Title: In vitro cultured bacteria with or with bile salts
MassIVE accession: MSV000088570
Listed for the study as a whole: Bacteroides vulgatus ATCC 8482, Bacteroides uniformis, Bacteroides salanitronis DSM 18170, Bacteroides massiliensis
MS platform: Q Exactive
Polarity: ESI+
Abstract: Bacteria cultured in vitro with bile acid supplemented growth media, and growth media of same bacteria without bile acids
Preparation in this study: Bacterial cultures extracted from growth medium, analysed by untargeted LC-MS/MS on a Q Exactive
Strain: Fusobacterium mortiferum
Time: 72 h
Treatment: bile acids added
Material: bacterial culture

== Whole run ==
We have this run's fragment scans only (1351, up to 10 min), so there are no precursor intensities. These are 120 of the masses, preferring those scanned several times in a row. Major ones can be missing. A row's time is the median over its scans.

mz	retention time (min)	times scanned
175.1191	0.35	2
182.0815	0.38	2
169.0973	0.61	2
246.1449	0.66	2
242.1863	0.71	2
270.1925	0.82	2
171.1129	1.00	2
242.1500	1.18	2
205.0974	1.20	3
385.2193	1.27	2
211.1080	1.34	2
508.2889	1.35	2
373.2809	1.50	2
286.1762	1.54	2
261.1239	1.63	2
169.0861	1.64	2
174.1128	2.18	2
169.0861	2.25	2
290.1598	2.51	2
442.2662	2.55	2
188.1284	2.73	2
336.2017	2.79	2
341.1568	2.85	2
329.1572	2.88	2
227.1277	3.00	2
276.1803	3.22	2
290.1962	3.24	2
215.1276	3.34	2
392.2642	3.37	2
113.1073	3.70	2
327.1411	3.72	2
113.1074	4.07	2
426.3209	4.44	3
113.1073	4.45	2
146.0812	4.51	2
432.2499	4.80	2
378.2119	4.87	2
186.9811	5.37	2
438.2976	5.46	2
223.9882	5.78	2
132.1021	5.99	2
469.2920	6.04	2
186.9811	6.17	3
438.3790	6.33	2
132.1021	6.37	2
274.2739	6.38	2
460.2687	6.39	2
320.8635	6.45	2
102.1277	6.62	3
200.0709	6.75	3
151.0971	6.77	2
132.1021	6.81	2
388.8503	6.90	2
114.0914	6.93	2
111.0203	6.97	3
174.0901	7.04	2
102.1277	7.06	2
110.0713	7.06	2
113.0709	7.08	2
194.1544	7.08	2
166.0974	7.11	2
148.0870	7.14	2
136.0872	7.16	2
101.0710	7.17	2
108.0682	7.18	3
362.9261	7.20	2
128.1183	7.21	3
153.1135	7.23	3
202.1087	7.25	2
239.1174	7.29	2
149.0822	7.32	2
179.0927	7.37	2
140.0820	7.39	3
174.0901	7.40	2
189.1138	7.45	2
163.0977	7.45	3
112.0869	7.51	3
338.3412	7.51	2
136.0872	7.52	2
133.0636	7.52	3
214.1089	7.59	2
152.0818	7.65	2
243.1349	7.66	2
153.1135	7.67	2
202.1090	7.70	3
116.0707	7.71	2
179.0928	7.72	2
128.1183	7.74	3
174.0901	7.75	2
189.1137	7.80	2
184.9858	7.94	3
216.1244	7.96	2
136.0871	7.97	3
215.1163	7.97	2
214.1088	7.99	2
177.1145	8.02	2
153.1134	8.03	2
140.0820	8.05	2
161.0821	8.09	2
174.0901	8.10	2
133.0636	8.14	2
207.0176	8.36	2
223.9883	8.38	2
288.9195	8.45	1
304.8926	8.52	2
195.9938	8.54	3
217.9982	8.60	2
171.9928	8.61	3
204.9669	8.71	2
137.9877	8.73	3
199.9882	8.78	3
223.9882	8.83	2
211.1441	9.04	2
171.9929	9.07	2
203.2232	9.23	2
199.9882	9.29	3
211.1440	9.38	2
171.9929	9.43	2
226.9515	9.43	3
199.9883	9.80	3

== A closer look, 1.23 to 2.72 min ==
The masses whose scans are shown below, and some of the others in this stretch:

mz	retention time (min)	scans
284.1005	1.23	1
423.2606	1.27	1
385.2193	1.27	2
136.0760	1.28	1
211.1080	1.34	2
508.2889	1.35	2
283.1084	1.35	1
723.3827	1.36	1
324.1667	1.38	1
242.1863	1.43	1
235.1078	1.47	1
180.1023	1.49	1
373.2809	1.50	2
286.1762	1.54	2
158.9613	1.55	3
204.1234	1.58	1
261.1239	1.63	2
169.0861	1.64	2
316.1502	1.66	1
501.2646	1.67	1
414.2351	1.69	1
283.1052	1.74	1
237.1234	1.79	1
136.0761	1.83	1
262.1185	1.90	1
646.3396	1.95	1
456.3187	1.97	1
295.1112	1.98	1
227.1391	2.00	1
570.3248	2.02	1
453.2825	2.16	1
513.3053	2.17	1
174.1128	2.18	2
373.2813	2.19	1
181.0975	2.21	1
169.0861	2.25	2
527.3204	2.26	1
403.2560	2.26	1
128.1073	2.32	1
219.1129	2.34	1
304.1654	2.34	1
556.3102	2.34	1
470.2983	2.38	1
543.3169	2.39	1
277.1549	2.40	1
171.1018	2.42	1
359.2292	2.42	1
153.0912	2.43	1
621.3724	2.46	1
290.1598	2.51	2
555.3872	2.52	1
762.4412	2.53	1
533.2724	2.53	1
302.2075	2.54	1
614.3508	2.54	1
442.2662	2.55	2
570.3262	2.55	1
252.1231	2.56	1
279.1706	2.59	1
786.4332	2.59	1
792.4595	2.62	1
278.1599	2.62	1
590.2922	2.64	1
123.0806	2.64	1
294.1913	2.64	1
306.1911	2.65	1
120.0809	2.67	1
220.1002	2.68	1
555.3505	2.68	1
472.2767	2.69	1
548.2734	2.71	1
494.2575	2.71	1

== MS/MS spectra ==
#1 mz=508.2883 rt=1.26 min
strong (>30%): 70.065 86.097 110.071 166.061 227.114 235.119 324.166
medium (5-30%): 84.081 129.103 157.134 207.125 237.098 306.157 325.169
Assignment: Ion C23H38N7O6+, likely [M+H]+ of C23H37N7O6; structure open. (p = 0.93). Likely class: Polypeptides.
Ranked candidates for C23H37N7O6 [M+H]+: CC(C)CC(NC(=O)C(C)N)C(=O)N1CCCC1C(=O)NC(Cc1c[nH]cn1)C(=O)NC(C)C(=O)O (0.28); CCC(C)C(NC(=O)C(C)N)C(=O)N1CCCC1C(=O)NC(Cc1cnc[nH]1)C(=O)NC(C)C(=O)O (in silico) (0.08); none of these (0.64)
Annotated peaks: 70.065 = C4H8N+; 84.081 = C5H10N+; 86.097 = C5H12N+; 110.071 = C5H8N3+; 129.103 = C6H13N2O+; 157.134 = C8H17N2O+; 166.061 = C7H8N3O2+; 207.125 = C10H15N4O+; 227.114 = C9H15N4O3+; 237.098 = C10H13N4O3+; 306.157 = C14H20N5O3+; 324.166 = C14H22N5O4+

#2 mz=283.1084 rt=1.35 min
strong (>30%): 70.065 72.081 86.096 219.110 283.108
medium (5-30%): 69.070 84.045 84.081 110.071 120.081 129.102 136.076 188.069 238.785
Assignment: Ion C11H20N2NaO3S+, likely [M+Na]+ of C11H20N2O3S; structure open. (p = 0.74). Likely class: Carboxylic acids and derivatives. This ion alone may not settle the call.
Annotated peaks: 69.070 = C5H9+; 70.065 = C4H8N+; 72.081 = C4H10N+; 84.045 = C4H6NO+; 84.081 = C5H10N+; 86.096 = C5H12N+; 120.081 = C8H10N+; 129.102 = C6H13N2O+; 136.076 = C8H10NO+; 219.110 = C10H16N2NaO2+ (loss of CH4OS); 283.108 = C11H20N2NaO3S+ precursor

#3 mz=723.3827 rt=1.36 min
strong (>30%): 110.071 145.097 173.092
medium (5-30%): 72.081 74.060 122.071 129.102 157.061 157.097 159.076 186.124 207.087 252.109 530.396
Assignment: Fragments with one fitting formula: 173.092 C7H13N2O3+, 159.076 C6H11N2O3+, 157.097 C7H13N2O2+, 145.097 C6H13N2O2+, 129.102 C6H13N2O+, 122.071 C6H8N3+, 110.071 C5H8N3+, 74.060 C3H8NO+, 72.081 C4H10N+.

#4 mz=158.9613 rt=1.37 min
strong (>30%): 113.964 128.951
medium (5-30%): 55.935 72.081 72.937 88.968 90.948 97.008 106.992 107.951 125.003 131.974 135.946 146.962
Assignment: Reads as inorganic or metal-containing ion. (p = 0.80)

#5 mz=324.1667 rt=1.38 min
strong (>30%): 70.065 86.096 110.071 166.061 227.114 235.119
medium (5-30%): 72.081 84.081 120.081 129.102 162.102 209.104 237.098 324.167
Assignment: Tentatively CC(NC(=O)C(Cc1cnc[nH]1)NC(=O)C1CCCN1)C(=O)O or a related isomer (C14H21N5O4, [M+H]+). (p = 0.67).
Annotated peaks: 70.065 = C4H8N+; 72.081 = C4H10N+; 84.081 = C5H10N+; 86.096 = C5H12N+; 110.071 = C5H8N3+; 120.081 = C8H10N+; 129.102 = C6H13N2O+; 162.102 = C9H12N3+; 166.061 = C7H8N3O2+; 209.104 = C9H13N4O2+; 227.114 = C9H15N4O3+ (loss of C5H7NO); 235.119 = C11H15N4O2+ (loss of C3H7NO2); 237.098 = C10H13N4O3+ (loss of C4H9NO); 324.167 = C14H22N5O4+ precursor

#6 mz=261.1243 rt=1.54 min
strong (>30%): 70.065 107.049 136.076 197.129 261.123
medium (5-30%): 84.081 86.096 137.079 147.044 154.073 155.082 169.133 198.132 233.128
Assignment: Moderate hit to cyclo(tyrosyl-prolyl), c1cc(CC2N=C(O)C3CCCN3C2=O)ccc1O; C14H16N2O3 as [M+H]+. The formula is firmer than the structure. Belongs to Carboxylic acids and derivatives.
Annotated peaks: 70.065 = C4H8N+; 107.049 = C7H7O+; 136.076 = C8H10NO+; 155.082 = C7H11N2O2+; 261.123 = C14H17N2O3+ precursor

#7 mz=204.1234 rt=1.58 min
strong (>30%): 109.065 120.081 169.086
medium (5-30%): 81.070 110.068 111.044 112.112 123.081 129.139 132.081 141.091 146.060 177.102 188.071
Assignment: Composition C9H18NO4+; not identified further. (p = 1.00).
Annotated peaks: 81.070 = C6H9+; 109.065 = C7H9O+; 111.044 = C6H7O2+; 123.081 = C8H11O+; 141.091 = C8H13O2+ (loss of CH5NO2); 169.086 = C9H13O3+ (loss of H2O + NH3)

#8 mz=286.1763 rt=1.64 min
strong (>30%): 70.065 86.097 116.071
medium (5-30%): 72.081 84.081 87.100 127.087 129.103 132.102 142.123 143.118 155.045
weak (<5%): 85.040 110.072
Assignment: Ion C13H24N3O4+, likely [M+H]+ of C13H23N3O4; structure open. (p = 0.94). Likely class: Carboxylic acids and derivatives.
Ranked candidates for C13H23N3O4 [M+H]+: Gly-Ile-Pro, CCC(C)C(NC(=O)CN)C(=O)N1CCCC1C(=O)O (0.46); Gly-Leu-Pro, CC(C)CC(NC(=O)CN)C(=O)N1CCCC1C(=O)O (0.04); none of these (0.50)
Annotated peaks: 70.065 = C4H8N+; 72.081 = C4H10N+; 84.081 = C5H10N+; 85.040 = C3H5N2O+; 86.097 = C5H12N+; 110.072 = C5H8N3+; 116.071 = C5H10NO2+; 127.087 = C6H11N2O+; 129.103 = C6H13N2O+; 132.102 = C6H14NO2+; 142.123 = C8H16NO+; 143.118 = C7H15N2O+; 155.045 = C6H7N2O3+

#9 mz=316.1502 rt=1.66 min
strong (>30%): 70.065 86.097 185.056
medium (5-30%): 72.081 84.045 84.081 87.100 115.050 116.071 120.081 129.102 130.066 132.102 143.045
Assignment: Ion C13H22N3O6+, likely [M+H]+ of C13H21N3O6; structure open. (p = 0.95). Likely class: Carboxylic acids and derivatives.
Annotated peaks: 70.065 = C4H8N+; 72.081 = C4H10N+; 84.045 = C4H6NO+; 84.081 = C5H10N+; 86.097 = C5H12N+; 115.050 = C4H7N2O2+; 116.071 = C5H10NO2+; 120.081 = C8H10N+; 129.102 = C6H13N2O+; 130.066 = C9H8N+; 132.102 = C6H14NO2+; 143.045 = C5H7N2O3+; 185.056 = C7H9N2O4+

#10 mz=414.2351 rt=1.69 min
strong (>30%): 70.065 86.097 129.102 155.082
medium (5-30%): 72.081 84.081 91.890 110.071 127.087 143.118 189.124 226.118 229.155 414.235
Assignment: Ion C18H32N5O6+, likely [M+H]+ of C18H31N5O6; structure open. (p = 0.92).
Annotated peaks: 70.065 = C4H8N+; 72.081 = C4H10N+; 84.081 = C5H10N+; 86.097 = C5H12N+; 110.071 = C5H8N3+; 127.087 = C6H11N2O+; 129.102 = C6H13N2O+; 143.118 = C7H15N2O+; 155.082 = C7H11N2O2+; 189.124 = C8H17N2O3+; 226.118 = C10H16N3O3+; 229.155 = C11H21N2O3+; 414.235 = C18H32N5O6+ precursor

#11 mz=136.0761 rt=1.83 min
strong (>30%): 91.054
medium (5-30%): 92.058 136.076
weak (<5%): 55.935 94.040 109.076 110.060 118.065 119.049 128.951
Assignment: Composition C8H10NO+; not identified further. (p = 0.99). Likely class: Benzene and substituted derivatives.
Annotated peaks: 91.054 = C7H7+ (loss of CH3NO); 136.076 = C8H10NO+ precursor

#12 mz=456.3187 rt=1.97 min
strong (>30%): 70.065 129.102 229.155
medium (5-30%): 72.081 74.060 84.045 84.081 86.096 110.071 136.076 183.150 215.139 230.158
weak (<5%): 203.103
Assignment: Composition C22H42N5O5+; not identified further. (p = 0.99). Likely class: Carboxylic acids and derivatives.
Annotated peaks: 70.065 = C4H8N+; 72.081 = C4H10N+; 74.060 = C3H8NO+; 84.045 = C4H6NO+; 84.081 = C5H10N+; 86.096 = C5H12N+; 110.071 = C5H8N3+; 129.102 = C6H13N2O+; 136.076 = C8H10NO+; 183.150 = C10H19N2O+; 203.103 = C8H15N2O4+; 215.139 = C10H19N2O3+; 229.155 = C11H21N2O3+

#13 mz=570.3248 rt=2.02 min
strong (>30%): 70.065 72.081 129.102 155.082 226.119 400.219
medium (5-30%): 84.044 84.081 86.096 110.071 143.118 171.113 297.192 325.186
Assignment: Ion C25H44N7O8+, likely [M+H]+ of C25H43N7O8; structure open. (p = 0.98). Likely class: Polypeptides.
Annotated peaks: 70.065 = C4H8N+; 72.081 = C4H10N+; 84.044 = C4H6NO+; 84.081 = C5H10N+; 86.096 = C5H12N+; 110.071 = C5H8N3+; 129.102 = C6H13N2O+; 143.118 = C7H15N2O+; 155.082 = C7H11N2O2+; 171.113 = C8H15N2O2+; 226.119 = C10H16N3O3+; 400.219 = C17H30N5O6+

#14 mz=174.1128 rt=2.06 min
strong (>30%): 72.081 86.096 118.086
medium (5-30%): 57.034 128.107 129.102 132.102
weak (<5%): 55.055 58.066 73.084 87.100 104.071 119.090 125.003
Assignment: Ion C8H16NO3+, likely [M+H]+ of C8H15NO3; structure open. (p = 0.95). Likely class: Carboxylic acids and derivatives.
Ranked candidates for C8H15NO3 [M+H]+: 3-methyl-2-(propanoylamino)butanoic acid, CCC(=O)NC(C(=O)O)C(C)C (0.30); 2-(propanoylamino)pentanoic acid, CCCC(NC(=O)CC)C(=O)O (0.08); none of these (0.62)
Annotated peaks: 57.034 = C3H5O+; 72.081 = C4H10N+; 86.096 = C5H12N+ (loss of C3H4O3); 118.086 = C5H12NO2+ (loss of C3H4O); 128.107 = C7H14NO+ (loss of CH2O2); 132.102 = C6H14NO2+ (loss of C2H2O)

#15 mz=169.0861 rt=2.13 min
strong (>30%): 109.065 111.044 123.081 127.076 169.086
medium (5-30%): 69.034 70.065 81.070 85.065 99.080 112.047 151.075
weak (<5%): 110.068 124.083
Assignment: Composition C9H13O3+; not identified further. (p = 1.00).
Ranked candidates for C9H12O3 [M+H]+: 3-methyl-2-(3-oxobutyl)-2H-furan-5-one, CC(=O)CCC1OC(=O)C=C1C (0.17); Epoxyoxophorone, CC1(C)CC(=O)C2OC2(C)C1=O (0.04); 2-(3-oxobutyl)cyclopentane-1,3-dione, CC(=O)CCC1C(=O)CCC1=O (0.03); CC(=O)CCC1=C(C)COC1=O (in silico) (0.03); none of these (0.73)
Annotated peaks: 69.034 = C4H5O+; 81.070 = C6H9+ (loss of C3H4O3); 85.065 = C5H9O+ (loss of C4H4O2); 99.080 = C6H11O+ (loss of C3H2O2); 109.065 = C7H9O+ (loss of C2H4O2); 111.044 = C6H7O2+ (loss of C3H6O); 123.081 = C8H11O+ (loss of CH2O2); 127.076 = C7H11O2+ (loss of C2H2O); 151.075 = C9H11O2+ (loss of H2O); 169.086 = C9H13O3+ precursor

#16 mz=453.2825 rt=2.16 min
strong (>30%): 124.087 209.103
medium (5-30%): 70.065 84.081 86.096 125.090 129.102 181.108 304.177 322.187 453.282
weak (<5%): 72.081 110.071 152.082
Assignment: Ion C21H37N6O5+, likely [M+H]+ of C21H36N6O5; structure open. (p = 0.93). Likely class: Polypeptides.
Annotated peaks: 70.065 = C4H8N+; 72.081 = C4H10N+; 84.081 = C5H10N+; 86.096 = C5H12N+; 124.087 = C6H10N3+; 129.102 = C6H13N2O+; 152.082 = C7H10N3O+; 181.108 = C8H13N4O+; 209.103 = C9H13N4O2+; 304.177 = C15H22N5O2+; 322.187 = C15H24N5O3+; 453.282 = C21H37N6O5+ precursor

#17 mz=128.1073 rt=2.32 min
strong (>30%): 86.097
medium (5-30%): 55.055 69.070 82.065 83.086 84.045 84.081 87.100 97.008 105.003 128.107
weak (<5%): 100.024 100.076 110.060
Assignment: Composition C7H14NO+; not identified further. (p = 1.00).
Ranked candidates: 3-Amino-5-methylhexanoic acid, CC(C)CC(N)CC(=O)O as [M+H-H2O]+ (0.24); 4-butylazetidin-2-one, CCCCC1CC(=O)N1 as [M+H]+ (0.05); 3-Amino-4-methylhexanoic acid, CCC(C)C(N)CC(=O)O as [M+H-H2O]+ (0.04); 4-(2-methylpropyl)azetidin-2-one, CC(C)CC1CC(=O)N1 as [M+H]+ (0.03); none of these (0.64)
Annotated peaks: 55.055 = C4H7+ (loss of C3H7NO); 69.070 = C5H9+ (loss of C2H5NO); 82.065 = C5H8N+ (loss of C2H6O); 83.086 = C6H11+ (loss of CH3NO); 84.045 = C4H6NO+ (loss of C3H8); 84.081 = C5H10N+ (loss of C2H4O); 86.097 = C5H12N+ (loss of C2H2O); 100.076 = C5H10NO+ (loss of C2H4); 128.107 = C7H14NO+ precursor

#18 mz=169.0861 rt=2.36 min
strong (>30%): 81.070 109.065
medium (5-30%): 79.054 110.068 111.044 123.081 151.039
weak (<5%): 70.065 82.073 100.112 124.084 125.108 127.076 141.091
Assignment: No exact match. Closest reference: 4-hydroxy-3-methylbenzoic acid, Cc1cc(C(=O)O)ccc1O ([M+H]+ 153.0546), shifted by +16.0313 (+CH4). So [M+H]+ of C9H12O3. Treat the relationship as a lead only.
Annotated peaks: 79.054 = C6H7+ (loss of C3H6O3); 81.070 = C6H9+ (loss of C3H4O3); 109.065 = C7H9O+ (loss of C2H4O2); 111.044 = C6H7O2+ (loss of C3H6O); 123.081 = C8H11O+ (loss of CH2O2); 127.076 = C7H11O2+ (loss of C2H2O); 141.091 = C8H13O2+ (loss of CO)

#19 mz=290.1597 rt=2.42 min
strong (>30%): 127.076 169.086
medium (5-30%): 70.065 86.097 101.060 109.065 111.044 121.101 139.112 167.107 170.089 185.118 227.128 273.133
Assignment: Composition C13H24NO6+; not identified further. (p = 0.99).
Annotated peaks: 101.060 = C5H9O2+; 109.065 = C7H9O+; 111.044 = C6H7O2+; 121.101 = C9H13+; 127.076 = C7H11O2+; 139.112 = C9H15O+; 167.107 = C10H15O2+; 169.086 = C9H13O3+; 185.118 = C10H17O3+; 227.128 = C12H19O4+ (loss of CH5NO2); 273.133 = C13H21O6+ (loss of NH3)

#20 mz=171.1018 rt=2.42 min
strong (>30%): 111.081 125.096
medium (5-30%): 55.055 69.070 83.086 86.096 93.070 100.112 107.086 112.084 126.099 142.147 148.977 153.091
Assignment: Ion C9H15O3+, likely [M+H]+ of C9H14O3; structure open. (p = 0.95).
Annotated peaks: 55.055 = C4H7+; 69.070 = C5H9+; 83.086 = C6H11+ (loss of C3H4O3); 93.070 = C7H9+ (loss of C2H6O3); 107.086 = C8H11+ (loss of CH2O2 + H2O); 111.081 = C7H11O+ (loss of C2H4O2); 125.096 = C8H13O+ (loss of CH2O2); 153.091 = C9H13O2+ (loss of H2O)

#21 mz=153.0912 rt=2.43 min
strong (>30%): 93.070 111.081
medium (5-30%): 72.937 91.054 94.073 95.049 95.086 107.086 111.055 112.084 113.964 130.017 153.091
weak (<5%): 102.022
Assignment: Comes out with scan 20, and together they fit one molecule, C9H14O3, as [M+H]+ there and [M+H-H2O]+ here. The ion is then C9H13O2+.
Annotated peaks: 91.054 = C7H7+ (loss of C2H6O2); 93.070 = C7H9+ (loss of C2H4O2); 95.049 = C6H7O+ (loss of C3H6O); 95.086 = C7H11+ (loss of C2H2O2); 107.086 = C8H11+ (loss of CH2O2); 111.081 = C7H11O+ (loss of C2H2O); 153.091 = C9H13O2+ precursor

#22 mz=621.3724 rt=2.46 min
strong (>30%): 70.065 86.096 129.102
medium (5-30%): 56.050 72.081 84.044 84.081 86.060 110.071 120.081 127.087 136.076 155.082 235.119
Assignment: Composition C29H49N8O7+; not identified further. (p = 0.91). Likely class: Polypeptides.
Annotated peaks: 56.050 = C3H6N+; 70.065 = C4H8N+; 72.081 = C4H10N+; 84.044 = C4H6NO+; 84.081 = C5H10N+; 86.060 = C4H8NO+; 86.096 = C5H12N+; 110.071 = C5H8N3+; 120.081 = C8H10N+; 127.087 = C6H11N2O+; 129.102 = C6H13N2O+; 136.076 = C8H10NO+; 155.082 = C7H11N2O2+

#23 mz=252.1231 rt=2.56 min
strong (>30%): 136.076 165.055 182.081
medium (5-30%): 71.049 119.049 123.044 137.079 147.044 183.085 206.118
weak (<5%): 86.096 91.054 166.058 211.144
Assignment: Putatively Tyr-C4:0 (C13H17NO4, [M+H]+): CCCC(=O)NC(Cc1ccc(O)cc1)C(=O)O.
Annotated peaks: 71.049 = C4H7O+; 91.054 = C7H7+ benzyl/tropylium; 119.049 = C8H7O+; 123.044 = C7H7O2+; 136.076 = C8H10NO+ tyrosine immonium; 147.044 = C9H7O2+; 165.055 = C9H9O3+ (loss of C4H9NO); 182.081 = C9H12NO3+ (loss of C4H6O); 206.118 = C12H16NO2+ (loss of CH2O2)

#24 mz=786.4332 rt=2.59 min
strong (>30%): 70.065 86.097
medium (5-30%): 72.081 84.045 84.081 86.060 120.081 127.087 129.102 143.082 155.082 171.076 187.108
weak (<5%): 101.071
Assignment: Ion formula probably C46H56N7O5+. (p = 0.55).
Annotated peaks: 70.065 = C4H8N+; 72.081 = C4H10N+; 84.045 = C4H6NO+; 84.081 = C5H10N+; 86.060 = C4H8NO+; 86.097 = C5H12N+; 101.071 = C4H9N2O+; 120.081 = C8H10N+; 127.087 = C6H11N2O+; 129.102 = C6H13N2O+; 143.082 = C6H11N2O2+; 155.082 = C7H11N2O2+; 171.076 = C7H11N2O3+; 187.108 = C8H15N2O3+

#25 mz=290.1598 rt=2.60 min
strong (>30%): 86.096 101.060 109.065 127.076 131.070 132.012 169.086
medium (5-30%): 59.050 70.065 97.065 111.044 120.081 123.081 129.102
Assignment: Ion formula probably C13H24NO6+. (p = 0.83).
Annotated peaks: 59.050 = C3H7O+; 70.065 = C4H8N+; 86.096 = C5H12N+; 97.065 = C6H9O+; 101.060 = C5H9O2+; 109.065 = C7H9O+; 111.044 = C6H7O2+; 120.081 = C8H10N+; 123.081 = C8H11O+; 127.076 = C7H11O2+; 131.070 = C6H11O3+; 169.086 = C9H13O3+

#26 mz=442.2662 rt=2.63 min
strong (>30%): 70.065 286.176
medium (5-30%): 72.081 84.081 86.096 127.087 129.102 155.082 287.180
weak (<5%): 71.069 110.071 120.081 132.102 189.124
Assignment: Ion C20H36N5O6+, likely [M+H]+ of C20H35N5O6; structure open. (p = 0.96).
Annotated peaks: 70.065 = C4H8N+; 72.081 = C4H10N+; 84.081 = C5H10N+; 86.096 = C5H12N+; 127.087 = C6H11N2O+; 129.102 = C6H13N2O+; 155.082 = C7H11N2O2+; 189.124 = C8H17N2O3+; 286.176 = C13H24N3O4+

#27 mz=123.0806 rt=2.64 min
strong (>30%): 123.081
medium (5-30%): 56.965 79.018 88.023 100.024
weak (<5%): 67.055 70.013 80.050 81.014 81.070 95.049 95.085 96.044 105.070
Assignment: Ion C8H11O+, likely [M+H]+ of C8H10O; structure open. (p = 0.97).
Annotated peaks: 67.055 = C5H7+ (loss of C3H4O); 79.018 = C5H3O+ (loss of C3H8); 81.070 = C6H9+ (loss of C2H2O); 95.049 = C6H7O+ (loss of C2H4); 95.085 = C7H11+ (loss of CO); 105.070 = C8H9+ (loss of H2O); 123.081 = C8H11O+ precursor

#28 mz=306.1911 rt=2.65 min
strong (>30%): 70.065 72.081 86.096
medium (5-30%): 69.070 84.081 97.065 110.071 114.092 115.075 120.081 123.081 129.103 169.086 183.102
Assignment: Ranked ion formulas (unconfirmed): C14H28NO6+, score 0.50. If C14H28NO6+: fragments: 123.081 C8H11O+, 115.075 C6H11O2+, 97.065 C6H9O+, 69.070 C5H9+.

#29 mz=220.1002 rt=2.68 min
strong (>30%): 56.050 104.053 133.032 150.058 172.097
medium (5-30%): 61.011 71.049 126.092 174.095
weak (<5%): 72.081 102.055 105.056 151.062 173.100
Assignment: Neutral formula C9H17NO3S ([M+H]+); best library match Met-C4:0, SMILES OC(=O)C(CCSC)NC(=O)CCC. Regioisomers cannot be ruled out by MS2.
Annotated peaks: 56.050 = C3H6N+; 61.011 = C2H5S+; 71.049 = C4H7O+; 102.055 = C4H8NO2+; 104.053 = C4H10NS+; 126.092 = C7H12NO+ (loss of C2H6O2S); 133.032 = C5H9O2S+ (loss of C4H9NO); 150.058 = C5H12NO2S+ (loss of C4H6O); 172.097 = C8H14NO3+ (loss of CH4S); 174.095 = C8H16NOS+ (loss of CH2O2)

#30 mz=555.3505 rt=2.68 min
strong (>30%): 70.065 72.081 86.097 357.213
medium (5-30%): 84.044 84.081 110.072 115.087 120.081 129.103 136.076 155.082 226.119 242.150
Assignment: Ion C26H47N6O7+, likely [M+H]+ of C26H46N6O7; structure open. (p = 0.97).
Annotated peaks: 70.065 = C4H8N+; 72.081 = C4H10N+; 84.044 = C4H6NO+; 84.081 = C5H10N+; 86.097 = C5H12N+; 110.072 = C5H8N3+; 115.087 = C5H11N2O+; 120.081 = C8H10N+; 129.103 = C6H13N2O+; 136.076 = C8H10NO+; 155.082 = C7H11N2O2+; 226.119 = C10H16N3O3+; 242.150 = C11H20N3O3+; 357.213 = C16H29N4O5+

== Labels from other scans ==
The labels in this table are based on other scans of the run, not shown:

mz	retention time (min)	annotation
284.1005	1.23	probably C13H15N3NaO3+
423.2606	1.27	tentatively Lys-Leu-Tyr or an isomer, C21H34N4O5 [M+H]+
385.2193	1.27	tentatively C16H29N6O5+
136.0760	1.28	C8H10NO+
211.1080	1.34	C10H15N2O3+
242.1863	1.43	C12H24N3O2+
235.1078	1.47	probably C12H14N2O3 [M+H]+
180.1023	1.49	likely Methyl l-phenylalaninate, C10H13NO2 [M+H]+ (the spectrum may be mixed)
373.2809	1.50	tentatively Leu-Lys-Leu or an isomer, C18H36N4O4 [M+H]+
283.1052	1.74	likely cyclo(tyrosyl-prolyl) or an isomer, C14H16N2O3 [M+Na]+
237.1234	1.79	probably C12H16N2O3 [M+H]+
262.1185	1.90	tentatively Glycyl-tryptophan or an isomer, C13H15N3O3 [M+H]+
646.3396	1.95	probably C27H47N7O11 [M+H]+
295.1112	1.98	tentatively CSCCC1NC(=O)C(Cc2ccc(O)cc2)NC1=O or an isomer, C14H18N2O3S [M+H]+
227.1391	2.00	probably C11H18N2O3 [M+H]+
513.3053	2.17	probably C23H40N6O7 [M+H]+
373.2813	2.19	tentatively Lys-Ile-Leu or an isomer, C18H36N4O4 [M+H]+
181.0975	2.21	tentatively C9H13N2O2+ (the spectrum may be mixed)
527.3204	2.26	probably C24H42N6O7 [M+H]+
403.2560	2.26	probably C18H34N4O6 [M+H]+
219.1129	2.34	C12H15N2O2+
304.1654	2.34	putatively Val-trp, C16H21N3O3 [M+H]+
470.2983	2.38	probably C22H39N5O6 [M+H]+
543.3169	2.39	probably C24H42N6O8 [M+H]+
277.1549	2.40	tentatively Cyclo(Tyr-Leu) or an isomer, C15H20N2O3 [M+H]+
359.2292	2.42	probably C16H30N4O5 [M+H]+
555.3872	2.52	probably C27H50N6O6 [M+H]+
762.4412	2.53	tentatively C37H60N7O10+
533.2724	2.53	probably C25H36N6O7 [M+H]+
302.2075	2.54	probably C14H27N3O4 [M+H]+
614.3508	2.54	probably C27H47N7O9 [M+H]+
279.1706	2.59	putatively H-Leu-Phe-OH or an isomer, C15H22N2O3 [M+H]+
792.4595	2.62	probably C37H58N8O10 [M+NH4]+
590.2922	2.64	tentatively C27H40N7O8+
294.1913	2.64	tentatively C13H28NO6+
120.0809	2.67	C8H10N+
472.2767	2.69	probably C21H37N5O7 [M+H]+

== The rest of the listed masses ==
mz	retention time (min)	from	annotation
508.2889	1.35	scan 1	probably C23H37N7O6 [M+H]+
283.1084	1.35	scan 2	probably C11H20N2O3S [M+Na]+
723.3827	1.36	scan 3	not assigned
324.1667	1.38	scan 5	tentatively CC(NC(=O)C(Cc1cnc[nH]1)NC(=O)C1CCCN1)C(=O)O or an isomer, C14H21N5O4 [M+H]+
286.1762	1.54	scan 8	probably C13H23N3O4 [M+H]+
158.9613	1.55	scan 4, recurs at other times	probably an inorganic or metal-containing ion (perhaps background, or a peak's tail)
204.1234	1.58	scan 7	C9H18NO4+
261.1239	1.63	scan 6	tentatively cyclo(tyrosyl-prolyl) or an isomer, C14H16N2O3 [M+H]+
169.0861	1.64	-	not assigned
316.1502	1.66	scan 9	probably C13H21N3O6 [M+H]+
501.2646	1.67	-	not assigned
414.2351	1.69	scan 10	probably C18H31N5O6 [M+H]+
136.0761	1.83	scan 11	C8H10NO+
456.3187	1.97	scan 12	C22H42N5O5+
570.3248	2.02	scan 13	probably C25H43N7O8 [M+H]+
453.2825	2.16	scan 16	probably C21H36N6O5 [M+H]+
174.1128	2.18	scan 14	probably C8H15NO3 [M+H]+
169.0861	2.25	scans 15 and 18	probably C9H12O3 [M+H]+
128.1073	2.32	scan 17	C7H14NO+
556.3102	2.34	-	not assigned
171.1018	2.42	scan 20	probably C9H14O3 [M+H]+
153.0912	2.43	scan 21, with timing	probably [M+H-H2O]+ of the molecule that gives 171.1018 (C9H14O3)
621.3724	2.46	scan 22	C29H49N8O7+
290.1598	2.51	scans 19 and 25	C13H24NO6+
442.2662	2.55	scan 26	probably C20H35N5O6 [M+H]+
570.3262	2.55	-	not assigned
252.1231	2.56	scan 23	putatively Tyr-C4:0, C13H17NO4 [M+H]+
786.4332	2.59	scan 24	tentatively C46H56N7O5+
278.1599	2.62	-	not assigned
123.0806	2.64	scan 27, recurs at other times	probably C8H10O [M+H]+ (perhaps background, or a peak's tail)
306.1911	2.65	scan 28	not assigned
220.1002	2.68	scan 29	putatively Met-C4:0, C9H17NO3S [M+H]+
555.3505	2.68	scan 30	probably C26H46N6O7 [M+H]+
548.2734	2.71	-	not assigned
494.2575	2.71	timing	probably [M+Na]+ of the molecule that gives 472.2767 (C21H37N5O7)

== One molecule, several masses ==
- At 2.42 min, 2 masses probably come from one molecule, C9H14O3: 171.1018 [M+H]+ and 153.0912 [M+H-H2O]+.
- At 2.69 min, 2 masses probably come from one molecule, C21H37N5O7: 472.2767 [M+H]+ and 494.2575 [M+Na]+.